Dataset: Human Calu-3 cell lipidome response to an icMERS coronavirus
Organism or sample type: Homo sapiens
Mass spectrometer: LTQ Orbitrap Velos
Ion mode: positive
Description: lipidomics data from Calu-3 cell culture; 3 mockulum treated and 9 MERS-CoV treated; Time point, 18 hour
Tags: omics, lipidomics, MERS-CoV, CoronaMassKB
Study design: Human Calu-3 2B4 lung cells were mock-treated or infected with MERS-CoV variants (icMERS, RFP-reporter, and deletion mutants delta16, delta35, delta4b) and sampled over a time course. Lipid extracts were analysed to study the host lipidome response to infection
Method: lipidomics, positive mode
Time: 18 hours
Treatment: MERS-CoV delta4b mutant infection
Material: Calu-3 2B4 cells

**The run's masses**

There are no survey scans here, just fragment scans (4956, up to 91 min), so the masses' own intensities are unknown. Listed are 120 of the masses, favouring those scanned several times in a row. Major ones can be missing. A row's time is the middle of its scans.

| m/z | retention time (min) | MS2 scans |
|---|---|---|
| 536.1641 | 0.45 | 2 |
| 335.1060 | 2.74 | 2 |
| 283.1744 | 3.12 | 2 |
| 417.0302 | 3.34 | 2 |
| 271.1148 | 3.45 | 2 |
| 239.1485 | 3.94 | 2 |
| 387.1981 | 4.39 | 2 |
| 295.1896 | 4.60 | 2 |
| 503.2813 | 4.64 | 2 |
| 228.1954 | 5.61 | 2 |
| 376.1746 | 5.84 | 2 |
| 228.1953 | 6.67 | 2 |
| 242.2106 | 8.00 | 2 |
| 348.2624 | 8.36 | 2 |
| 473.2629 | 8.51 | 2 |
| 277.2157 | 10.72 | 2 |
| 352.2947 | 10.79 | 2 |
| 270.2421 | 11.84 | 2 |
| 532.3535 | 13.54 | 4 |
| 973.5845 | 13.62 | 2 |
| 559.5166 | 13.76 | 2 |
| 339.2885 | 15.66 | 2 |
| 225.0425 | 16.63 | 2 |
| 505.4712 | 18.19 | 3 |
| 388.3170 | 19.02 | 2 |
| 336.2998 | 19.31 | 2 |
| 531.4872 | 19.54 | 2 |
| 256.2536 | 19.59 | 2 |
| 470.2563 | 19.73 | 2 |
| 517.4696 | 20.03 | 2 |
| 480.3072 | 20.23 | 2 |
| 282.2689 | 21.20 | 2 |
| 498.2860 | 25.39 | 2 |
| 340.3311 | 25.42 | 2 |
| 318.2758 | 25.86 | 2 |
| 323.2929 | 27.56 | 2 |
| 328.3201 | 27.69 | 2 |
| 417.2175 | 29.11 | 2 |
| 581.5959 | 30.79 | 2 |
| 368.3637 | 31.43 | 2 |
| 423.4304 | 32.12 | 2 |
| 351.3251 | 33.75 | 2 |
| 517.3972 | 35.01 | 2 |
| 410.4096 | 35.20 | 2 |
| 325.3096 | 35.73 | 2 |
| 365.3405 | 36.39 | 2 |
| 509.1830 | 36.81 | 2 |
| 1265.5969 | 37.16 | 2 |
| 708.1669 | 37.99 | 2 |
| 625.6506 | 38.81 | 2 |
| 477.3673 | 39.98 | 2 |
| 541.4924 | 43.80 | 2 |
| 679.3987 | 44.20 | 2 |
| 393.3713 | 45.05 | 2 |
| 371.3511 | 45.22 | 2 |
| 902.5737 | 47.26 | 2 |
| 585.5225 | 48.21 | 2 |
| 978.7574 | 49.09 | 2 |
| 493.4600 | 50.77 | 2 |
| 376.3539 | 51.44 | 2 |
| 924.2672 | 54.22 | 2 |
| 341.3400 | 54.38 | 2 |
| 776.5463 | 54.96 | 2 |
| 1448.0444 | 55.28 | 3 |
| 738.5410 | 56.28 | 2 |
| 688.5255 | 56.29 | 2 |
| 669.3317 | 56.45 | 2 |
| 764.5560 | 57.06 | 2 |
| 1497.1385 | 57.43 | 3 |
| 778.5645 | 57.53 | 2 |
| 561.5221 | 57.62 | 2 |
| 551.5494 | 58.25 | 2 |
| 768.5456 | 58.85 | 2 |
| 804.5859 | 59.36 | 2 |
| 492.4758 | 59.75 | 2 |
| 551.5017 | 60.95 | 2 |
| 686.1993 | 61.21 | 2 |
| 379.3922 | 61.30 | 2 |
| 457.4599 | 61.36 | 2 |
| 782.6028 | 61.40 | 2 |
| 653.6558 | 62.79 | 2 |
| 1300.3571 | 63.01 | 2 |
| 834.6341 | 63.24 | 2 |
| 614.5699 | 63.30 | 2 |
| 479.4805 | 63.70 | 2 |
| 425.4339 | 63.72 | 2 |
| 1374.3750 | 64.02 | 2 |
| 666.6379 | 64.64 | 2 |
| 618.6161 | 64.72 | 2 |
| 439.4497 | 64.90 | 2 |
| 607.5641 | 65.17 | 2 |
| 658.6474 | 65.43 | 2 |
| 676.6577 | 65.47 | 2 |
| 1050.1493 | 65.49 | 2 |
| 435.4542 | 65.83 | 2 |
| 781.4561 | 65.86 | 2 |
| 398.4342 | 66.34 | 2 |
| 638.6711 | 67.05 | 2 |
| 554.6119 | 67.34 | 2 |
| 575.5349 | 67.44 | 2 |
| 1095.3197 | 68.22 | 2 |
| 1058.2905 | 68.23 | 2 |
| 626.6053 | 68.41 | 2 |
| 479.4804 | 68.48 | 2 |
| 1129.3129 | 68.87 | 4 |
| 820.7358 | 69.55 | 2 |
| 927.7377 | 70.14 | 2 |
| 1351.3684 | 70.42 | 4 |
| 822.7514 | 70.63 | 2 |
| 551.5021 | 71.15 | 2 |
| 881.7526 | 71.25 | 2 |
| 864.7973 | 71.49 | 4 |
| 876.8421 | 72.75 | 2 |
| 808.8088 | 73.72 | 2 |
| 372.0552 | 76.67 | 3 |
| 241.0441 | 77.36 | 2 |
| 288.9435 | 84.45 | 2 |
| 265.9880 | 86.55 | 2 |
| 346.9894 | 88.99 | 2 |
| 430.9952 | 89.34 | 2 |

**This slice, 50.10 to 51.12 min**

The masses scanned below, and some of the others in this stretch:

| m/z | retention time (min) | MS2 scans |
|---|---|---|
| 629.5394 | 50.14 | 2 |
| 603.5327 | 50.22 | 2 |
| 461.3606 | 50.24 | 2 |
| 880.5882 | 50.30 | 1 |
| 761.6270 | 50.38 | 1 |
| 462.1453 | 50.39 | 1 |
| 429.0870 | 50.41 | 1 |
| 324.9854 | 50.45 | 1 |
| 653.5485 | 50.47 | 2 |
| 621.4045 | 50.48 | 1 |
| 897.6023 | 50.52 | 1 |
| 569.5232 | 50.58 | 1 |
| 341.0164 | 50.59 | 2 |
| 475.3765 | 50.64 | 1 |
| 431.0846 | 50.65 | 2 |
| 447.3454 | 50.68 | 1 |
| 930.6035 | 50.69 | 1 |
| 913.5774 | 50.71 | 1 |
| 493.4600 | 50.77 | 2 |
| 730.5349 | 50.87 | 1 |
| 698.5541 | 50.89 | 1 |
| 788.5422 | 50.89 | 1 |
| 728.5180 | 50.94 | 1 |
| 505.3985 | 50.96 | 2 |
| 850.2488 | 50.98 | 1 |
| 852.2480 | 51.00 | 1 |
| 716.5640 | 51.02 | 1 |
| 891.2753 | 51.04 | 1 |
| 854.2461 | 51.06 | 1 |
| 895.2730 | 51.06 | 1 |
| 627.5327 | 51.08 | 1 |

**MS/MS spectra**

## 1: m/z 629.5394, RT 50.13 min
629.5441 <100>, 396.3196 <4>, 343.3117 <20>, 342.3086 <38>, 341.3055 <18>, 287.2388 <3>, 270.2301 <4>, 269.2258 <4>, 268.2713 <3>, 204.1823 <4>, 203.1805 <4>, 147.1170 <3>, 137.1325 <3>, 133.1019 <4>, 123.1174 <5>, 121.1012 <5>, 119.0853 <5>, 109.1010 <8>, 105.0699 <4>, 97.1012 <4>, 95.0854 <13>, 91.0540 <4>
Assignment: Best ion formula, uncertain: C41H71O4+. The selected precursor is its M+2 isotope peak. (p = 0.69)

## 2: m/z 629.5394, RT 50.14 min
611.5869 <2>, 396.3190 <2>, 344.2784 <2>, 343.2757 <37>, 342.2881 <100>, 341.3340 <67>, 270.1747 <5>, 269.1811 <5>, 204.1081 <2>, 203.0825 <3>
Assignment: Best ion formula, uncertain: C41H71O4+. The selected precursor is its M+2 isotope peak.

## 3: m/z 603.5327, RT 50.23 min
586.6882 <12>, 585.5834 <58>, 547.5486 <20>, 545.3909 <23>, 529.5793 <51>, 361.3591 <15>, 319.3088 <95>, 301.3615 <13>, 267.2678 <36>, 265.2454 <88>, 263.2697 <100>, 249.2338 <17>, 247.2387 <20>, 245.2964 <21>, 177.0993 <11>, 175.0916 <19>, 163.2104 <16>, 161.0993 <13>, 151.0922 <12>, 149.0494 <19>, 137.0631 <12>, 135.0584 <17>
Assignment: Best ion formula, uncertain: C39H71O4+. Much of the strong signal is not assigned to this ion.

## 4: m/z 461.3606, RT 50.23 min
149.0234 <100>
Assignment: C29H49O4+; most likely C29H48O4 as [M+H]+. No structure assigned. (p = 0.97). Class: Benzene and substituted derivatives.
Peak formulas, by exact mass: 149.0234 = C8H5O3+
Possible structures for C29H48O4 [M+H]+ (probability): 1-O-decyl 2-O-undecyl benzene-1,2-dicarboxylate, CCCCCCCCCCCOC(=O)c1ccccc1C(=O)OCCCCCCCCCC, p=25% | CCCCCCCCCCCCCCOC(=O)c1ccccc1C(=O)OC(C(C)C)C(C)C, p=4% | 2-O-heptan-2-yl 1-O-tetradecyl benzene-1,2-dicarboxylate, CCCCCCCCCCCCCCOC(=O)c1ccccc1C(=O)OC(C)CCCCC, p=3% | 1-O-decyl 2-O-(9-methyldecyl) benzene-1,2-dicarboxylate, CCCCCCCCCCOC(=O)c1ccccc1C(=O)OCCCCCCCCC(C)C, p=3% | other, p=65%

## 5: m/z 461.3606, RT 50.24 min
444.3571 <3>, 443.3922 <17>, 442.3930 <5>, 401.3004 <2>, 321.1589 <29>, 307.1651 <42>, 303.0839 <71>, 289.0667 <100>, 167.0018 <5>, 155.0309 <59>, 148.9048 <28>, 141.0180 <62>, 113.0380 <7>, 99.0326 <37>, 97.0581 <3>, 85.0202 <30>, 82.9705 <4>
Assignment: The ion is C29H49O4+. This scan alone may not settle the call. Much of the strong signal is not assigned to this ion.

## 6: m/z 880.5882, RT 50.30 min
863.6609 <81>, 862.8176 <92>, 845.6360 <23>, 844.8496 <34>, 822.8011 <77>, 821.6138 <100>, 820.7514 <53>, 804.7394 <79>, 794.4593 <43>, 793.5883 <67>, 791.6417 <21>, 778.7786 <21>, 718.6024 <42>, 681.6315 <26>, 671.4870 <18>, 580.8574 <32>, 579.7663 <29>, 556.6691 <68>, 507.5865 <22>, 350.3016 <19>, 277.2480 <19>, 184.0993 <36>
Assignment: Best ion formula, uncertain: C45H87NO13P+. This scan alone may not settle the call. Much of the strong signal is not assigned to this ion.

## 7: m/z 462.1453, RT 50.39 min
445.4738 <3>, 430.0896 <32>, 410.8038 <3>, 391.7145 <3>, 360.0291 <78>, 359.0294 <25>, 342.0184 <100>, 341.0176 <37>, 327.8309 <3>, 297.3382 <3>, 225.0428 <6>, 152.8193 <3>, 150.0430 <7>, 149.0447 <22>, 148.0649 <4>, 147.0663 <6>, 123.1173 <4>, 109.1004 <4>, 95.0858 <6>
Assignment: Low-mass fragments fit 149.0447 C5H9O5+, 95.0858 C7H11+.

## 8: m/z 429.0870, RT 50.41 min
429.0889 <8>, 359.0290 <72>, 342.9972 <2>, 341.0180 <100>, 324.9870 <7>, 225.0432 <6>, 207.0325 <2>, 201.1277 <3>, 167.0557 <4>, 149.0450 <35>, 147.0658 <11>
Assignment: Reads as siloxane background ion. (p = 0.95)

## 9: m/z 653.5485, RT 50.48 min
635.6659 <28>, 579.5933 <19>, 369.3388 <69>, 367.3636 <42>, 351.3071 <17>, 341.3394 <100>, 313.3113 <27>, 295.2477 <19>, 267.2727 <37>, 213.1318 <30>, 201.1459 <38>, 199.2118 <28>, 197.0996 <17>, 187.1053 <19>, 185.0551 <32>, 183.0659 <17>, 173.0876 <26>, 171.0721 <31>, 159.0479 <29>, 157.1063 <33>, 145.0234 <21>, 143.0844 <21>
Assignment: The ion is C43H73O4+. This scan alone may not settle the call. Much of the strong signal is not assigned to this ion.

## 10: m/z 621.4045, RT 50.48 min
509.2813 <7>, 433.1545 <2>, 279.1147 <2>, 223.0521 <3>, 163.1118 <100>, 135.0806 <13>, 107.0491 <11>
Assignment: Low-mass fragments fit 163.1118 C11H15O+, 135.0806 C9H11O+, 107.0491 C7H7O+. Ranked ion formulas (unconfirmed): C39H58O4P+ 0.31.

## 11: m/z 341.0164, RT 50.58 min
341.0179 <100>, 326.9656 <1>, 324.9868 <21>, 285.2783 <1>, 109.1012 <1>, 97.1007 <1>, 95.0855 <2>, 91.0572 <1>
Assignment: Low-mass fragments fit 109.1012 C8H13+, 95.0855 C7H11+. Ranked ion formulas (unconfirmed): C14H14ClN2O2S2+ 0.31; C18H14BrO2+ 0.21; C10H13O11S+ 0.16.

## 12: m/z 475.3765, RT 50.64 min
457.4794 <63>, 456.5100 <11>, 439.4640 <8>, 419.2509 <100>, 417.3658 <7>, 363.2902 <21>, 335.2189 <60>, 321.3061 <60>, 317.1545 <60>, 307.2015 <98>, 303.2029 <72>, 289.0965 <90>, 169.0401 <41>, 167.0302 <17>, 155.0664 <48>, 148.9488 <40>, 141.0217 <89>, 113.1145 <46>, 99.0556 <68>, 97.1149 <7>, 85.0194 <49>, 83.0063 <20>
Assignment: Best ion formula, uncertain: C30H51O4+. This scan alone may not settle the call. Much of the strong signal is not assigned to this ion.

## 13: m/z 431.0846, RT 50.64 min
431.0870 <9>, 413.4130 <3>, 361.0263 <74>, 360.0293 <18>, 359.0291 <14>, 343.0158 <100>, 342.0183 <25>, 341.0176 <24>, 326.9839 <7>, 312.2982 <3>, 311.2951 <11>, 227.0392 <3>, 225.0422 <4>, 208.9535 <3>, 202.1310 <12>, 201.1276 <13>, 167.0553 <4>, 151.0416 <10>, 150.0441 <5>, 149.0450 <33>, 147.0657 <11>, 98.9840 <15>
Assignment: Reads as metal adduct ion. (p = 0.54)

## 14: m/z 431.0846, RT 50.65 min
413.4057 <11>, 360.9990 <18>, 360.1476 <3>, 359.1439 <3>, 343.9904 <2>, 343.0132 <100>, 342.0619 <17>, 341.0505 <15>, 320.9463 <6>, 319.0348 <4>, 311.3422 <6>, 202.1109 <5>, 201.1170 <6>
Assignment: Ranked ion formulas (unconfirmed): C15H19N4O9S+ 0.11.

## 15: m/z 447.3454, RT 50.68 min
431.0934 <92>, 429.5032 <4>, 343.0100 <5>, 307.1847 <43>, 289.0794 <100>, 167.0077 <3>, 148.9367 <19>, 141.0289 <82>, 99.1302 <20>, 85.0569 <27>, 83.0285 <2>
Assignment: Best ion formula, uncertain: C28H47O4+. This scan alone may not settle the call. Much of the strong signal is not assigned to this ion.

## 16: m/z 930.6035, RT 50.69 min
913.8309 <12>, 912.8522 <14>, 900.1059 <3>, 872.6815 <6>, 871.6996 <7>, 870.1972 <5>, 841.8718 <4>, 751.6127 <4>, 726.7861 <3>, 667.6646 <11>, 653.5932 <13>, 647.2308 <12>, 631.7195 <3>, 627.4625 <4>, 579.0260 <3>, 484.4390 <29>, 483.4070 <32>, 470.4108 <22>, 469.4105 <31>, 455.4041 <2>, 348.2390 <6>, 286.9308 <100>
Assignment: Best ion formula, uncertain: C49H89NO13P+. (p = 0.56).
Peak formulas, by exact mass: 286.9308 = C4H2NO12P+• | 348.2390 = C17H34NO6+ | 667.6646 = C46H85NO+•

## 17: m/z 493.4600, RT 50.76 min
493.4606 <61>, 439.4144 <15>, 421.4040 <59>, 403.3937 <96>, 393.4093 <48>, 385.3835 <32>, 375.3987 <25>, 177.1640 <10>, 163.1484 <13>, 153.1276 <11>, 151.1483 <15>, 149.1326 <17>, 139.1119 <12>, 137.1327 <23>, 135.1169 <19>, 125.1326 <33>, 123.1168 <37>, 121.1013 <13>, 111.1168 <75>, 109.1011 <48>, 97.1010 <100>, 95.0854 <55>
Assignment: Best ion formula, uncertain: C32H61O3+. Another ion of the same compound would help confirm this. (p = 0.57).
Peak formulas, by exact mass: 95.0854 = C7H11+ | 97.1010 = C7H13+ | 109.1011 = C8H13+ | 111.1168 = C8H15+ | 121.1013 = C9H13+ | 123.1168 = C9H15+ | 125.1326 = C9H17+ | 135.1169 = C10H15+ | 137.1327 = C10H17+ | 139.1119 = C9H15O+ | 149.1326 = C11H17+ | 151.1483 = C11H19+ | 153.1276 = C10H17O+ | 163.1484 = C12H19+ | 177.1640 = C13H21+ | 375.3987 = C27H51+ | 393.4093 = C27H53O+ | 403.3937 = C28H51O+ | 421.4040 = C28H53O2+ | 439.4144 = C28H55O3+ | 493.4606 = precursor

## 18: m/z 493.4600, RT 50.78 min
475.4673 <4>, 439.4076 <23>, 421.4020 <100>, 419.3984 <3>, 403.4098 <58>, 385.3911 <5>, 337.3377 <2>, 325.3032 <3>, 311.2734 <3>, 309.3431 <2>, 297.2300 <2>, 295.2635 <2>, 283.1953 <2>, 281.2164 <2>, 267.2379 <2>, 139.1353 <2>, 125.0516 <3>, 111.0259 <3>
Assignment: Best ion formula, uncertain: C32H61O3+. Another ion of the same compound would help confirm this.

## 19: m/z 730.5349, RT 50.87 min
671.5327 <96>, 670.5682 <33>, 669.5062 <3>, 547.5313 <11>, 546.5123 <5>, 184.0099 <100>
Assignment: Best ion formula, uncertain: C40H77NO8P+. This scan alone may not settle the call.

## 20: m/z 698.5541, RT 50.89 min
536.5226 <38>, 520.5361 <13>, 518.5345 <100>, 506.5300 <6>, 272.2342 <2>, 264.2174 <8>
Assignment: Reads as inorganic or metal-containing ion. (p = 0.80)

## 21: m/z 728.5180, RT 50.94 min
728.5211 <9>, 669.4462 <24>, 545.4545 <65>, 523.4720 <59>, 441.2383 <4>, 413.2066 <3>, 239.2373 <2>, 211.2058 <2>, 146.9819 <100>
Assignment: C38H76NNaO8P+; most likely C38H76NO8P as [M+Na]+. No structure assigned. (p = 0.90). Class: Glycerophospholipids.
Peak formulas, by exact mass: 146.9819 = C2H5NaO4P+ | 441.2383 = C21H39NaO6P+ | 669.4462 = C35H67NaO8P+ | 728.5211 = precursor

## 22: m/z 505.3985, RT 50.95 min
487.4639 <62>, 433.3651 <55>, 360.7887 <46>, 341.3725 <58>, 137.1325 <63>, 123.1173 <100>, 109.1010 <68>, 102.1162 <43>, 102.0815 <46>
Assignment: Best ion formula, uncertain: C30H53N2O4+. (p = 0.56).
Peak formulas, by exact mass: 109.1010 = C8H13+ | 123.1173 = C9H15+ | 137.1325 = C10H17+

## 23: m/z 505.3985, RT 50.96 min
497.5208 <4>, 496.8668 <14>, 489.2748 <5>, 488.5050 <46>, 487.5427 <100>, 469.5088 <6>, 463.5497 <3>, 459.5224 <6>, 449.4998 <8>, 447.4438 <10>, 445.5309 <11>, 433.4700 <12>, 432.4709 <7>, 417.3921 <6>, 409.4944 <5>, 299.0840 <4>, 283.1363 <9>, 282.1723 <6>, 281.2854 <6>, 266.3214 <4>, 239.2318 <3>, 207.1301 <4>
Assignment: Reads as siloxane background ion. This scan alone may not settle the call. (p = 0.93)

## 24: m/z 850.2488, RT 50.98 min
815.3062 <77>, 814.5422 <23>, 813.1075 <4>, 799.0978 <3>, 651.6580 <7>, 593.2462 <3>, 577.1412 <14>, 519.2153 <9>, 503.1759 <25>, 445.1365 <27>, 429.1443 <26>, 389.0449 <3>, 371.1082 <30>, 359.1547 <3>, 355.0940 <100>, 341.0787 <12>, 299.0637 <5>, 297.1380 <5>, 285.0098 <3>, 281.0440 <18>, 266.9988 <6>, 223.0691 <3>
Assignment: Reads as siloxane background ion. This scan alone may not settle the call. (p = 0.93)

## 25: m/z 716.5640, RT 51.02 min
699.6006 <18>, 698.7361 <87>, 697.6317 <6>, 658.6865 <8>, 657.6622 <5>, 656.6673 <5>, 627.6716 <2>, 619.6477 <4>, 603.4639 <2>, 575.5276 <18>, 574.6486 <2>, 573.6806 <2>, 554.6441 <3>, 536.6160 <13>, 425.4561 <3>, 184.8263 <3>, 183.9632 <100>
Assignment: Best ion formula, uncertain: C40H78NO9+. This scan alone may not settle the call.

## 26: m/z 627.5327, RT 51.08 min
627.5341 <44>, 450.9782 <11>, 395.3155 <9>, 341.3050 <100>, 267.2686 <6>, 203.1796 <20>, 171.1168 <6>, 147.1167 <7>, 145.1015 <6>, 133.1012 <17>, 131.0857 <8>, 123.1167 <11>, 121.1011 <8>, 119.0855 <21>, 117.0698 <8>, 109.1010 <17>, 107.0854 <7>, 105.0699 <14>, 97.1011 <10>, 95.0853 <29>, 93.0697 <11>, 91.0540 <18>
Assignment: Best ion formula, uncertain: C41H71O4+.
Peak formulas, by exact mass: 91.0540 = C7H7+ | 93.0697 = C7H9+ | 95.0853 = C7H11+ | 97.1011 = C7H13+ | 105.0699 = C8H9+ | 107.0854 = C8H11+ | 109.1010 = C8H13+ | 117.0698 = C9H9+ | 119.0855 = C9H11+ | 121.1011 = C9H13+ | 123.1167 = C9H15+ | 131.0857 = C10H11+ | 133.1012 = C10H13+ | 145.1015 = C11H13+ | 147.1167 = C11H15+ | 171.1168 = C13H15+ | 203.1796 = C15H23+ | 267.2686 = C18H35O+ | 341.3050 = C21H41O3+ | 395.3155 = C24H43O4+ | 627.5341 = precursor

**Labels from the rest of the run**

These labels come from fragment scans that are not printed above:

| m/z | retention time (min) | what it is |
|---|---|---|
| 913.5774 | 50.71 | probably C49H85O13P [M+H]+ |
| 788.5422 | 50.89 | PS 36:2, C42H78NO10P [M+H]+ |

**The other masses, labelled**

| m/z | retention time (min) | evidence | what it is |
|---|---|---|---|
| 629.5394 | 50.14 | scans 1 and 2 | perhaps an isotope peak of C41H71O4+ |
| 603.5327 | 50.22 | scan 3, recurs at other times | tentatively C39H71O4+ (the spectrum may be mixed) (perhaps background, or a peak's tail) |
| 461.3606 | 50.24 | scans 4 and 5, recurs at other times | probably C29H48O4 [M+H]+ (perhaps background, or a peak's tail) |
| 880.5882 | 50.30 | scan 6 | tentatively C45H87NO13P+ (the spectrum may be mixed) |
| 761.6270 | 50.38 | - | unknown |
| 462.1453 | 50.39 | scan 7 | unknown |
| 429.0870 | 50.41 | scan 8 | probably a siloxane background ion |
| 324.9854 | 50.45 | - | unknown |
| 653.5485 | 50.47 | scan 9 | probably C43H73O4+ (the spectrum may be mixed) |
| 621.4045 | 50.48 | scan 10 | unknown |
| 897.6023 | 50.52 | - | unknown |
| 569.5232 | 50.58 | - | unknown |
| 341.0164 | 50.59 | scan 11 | unknown |
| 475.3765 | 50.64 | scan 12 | tentatively C30H51O4+ (the spectrum may be mixed) |
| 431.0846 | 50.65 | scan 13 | probably a metal adduct ion |
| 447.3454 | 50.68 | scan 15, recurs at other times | tentatively C28H47O4+ (the spectrum may be mixed) (perhaps background, or a peak's tail) |
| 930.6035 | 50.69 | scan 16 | tentatively C49H89NO13P+ |
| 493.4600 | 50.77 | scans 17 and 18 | tentatively C32H61O3+ |
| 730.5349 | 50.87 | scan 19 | tentatively C40H77NO8P+ |
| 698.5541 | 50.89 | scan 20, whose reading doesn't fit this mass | unknown |
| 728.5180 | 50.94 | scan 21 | probably C38H76NO8P [M+Na]+ |
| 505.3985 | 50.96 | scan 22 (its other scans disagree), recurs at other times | tentatively C30H53N2O4+ (perhaps background, or a peak's tail) |
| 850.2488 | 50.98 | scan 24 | probably a siloxane background ion |
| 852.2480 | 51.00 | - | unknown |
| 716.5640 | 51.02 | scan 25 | tentatively C40H78NO9+ |
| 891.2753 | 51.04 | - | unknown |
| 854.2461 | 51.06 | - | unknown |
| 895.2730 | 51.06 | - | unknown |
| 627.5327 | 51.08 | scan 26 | tentatively C41H71O4+ |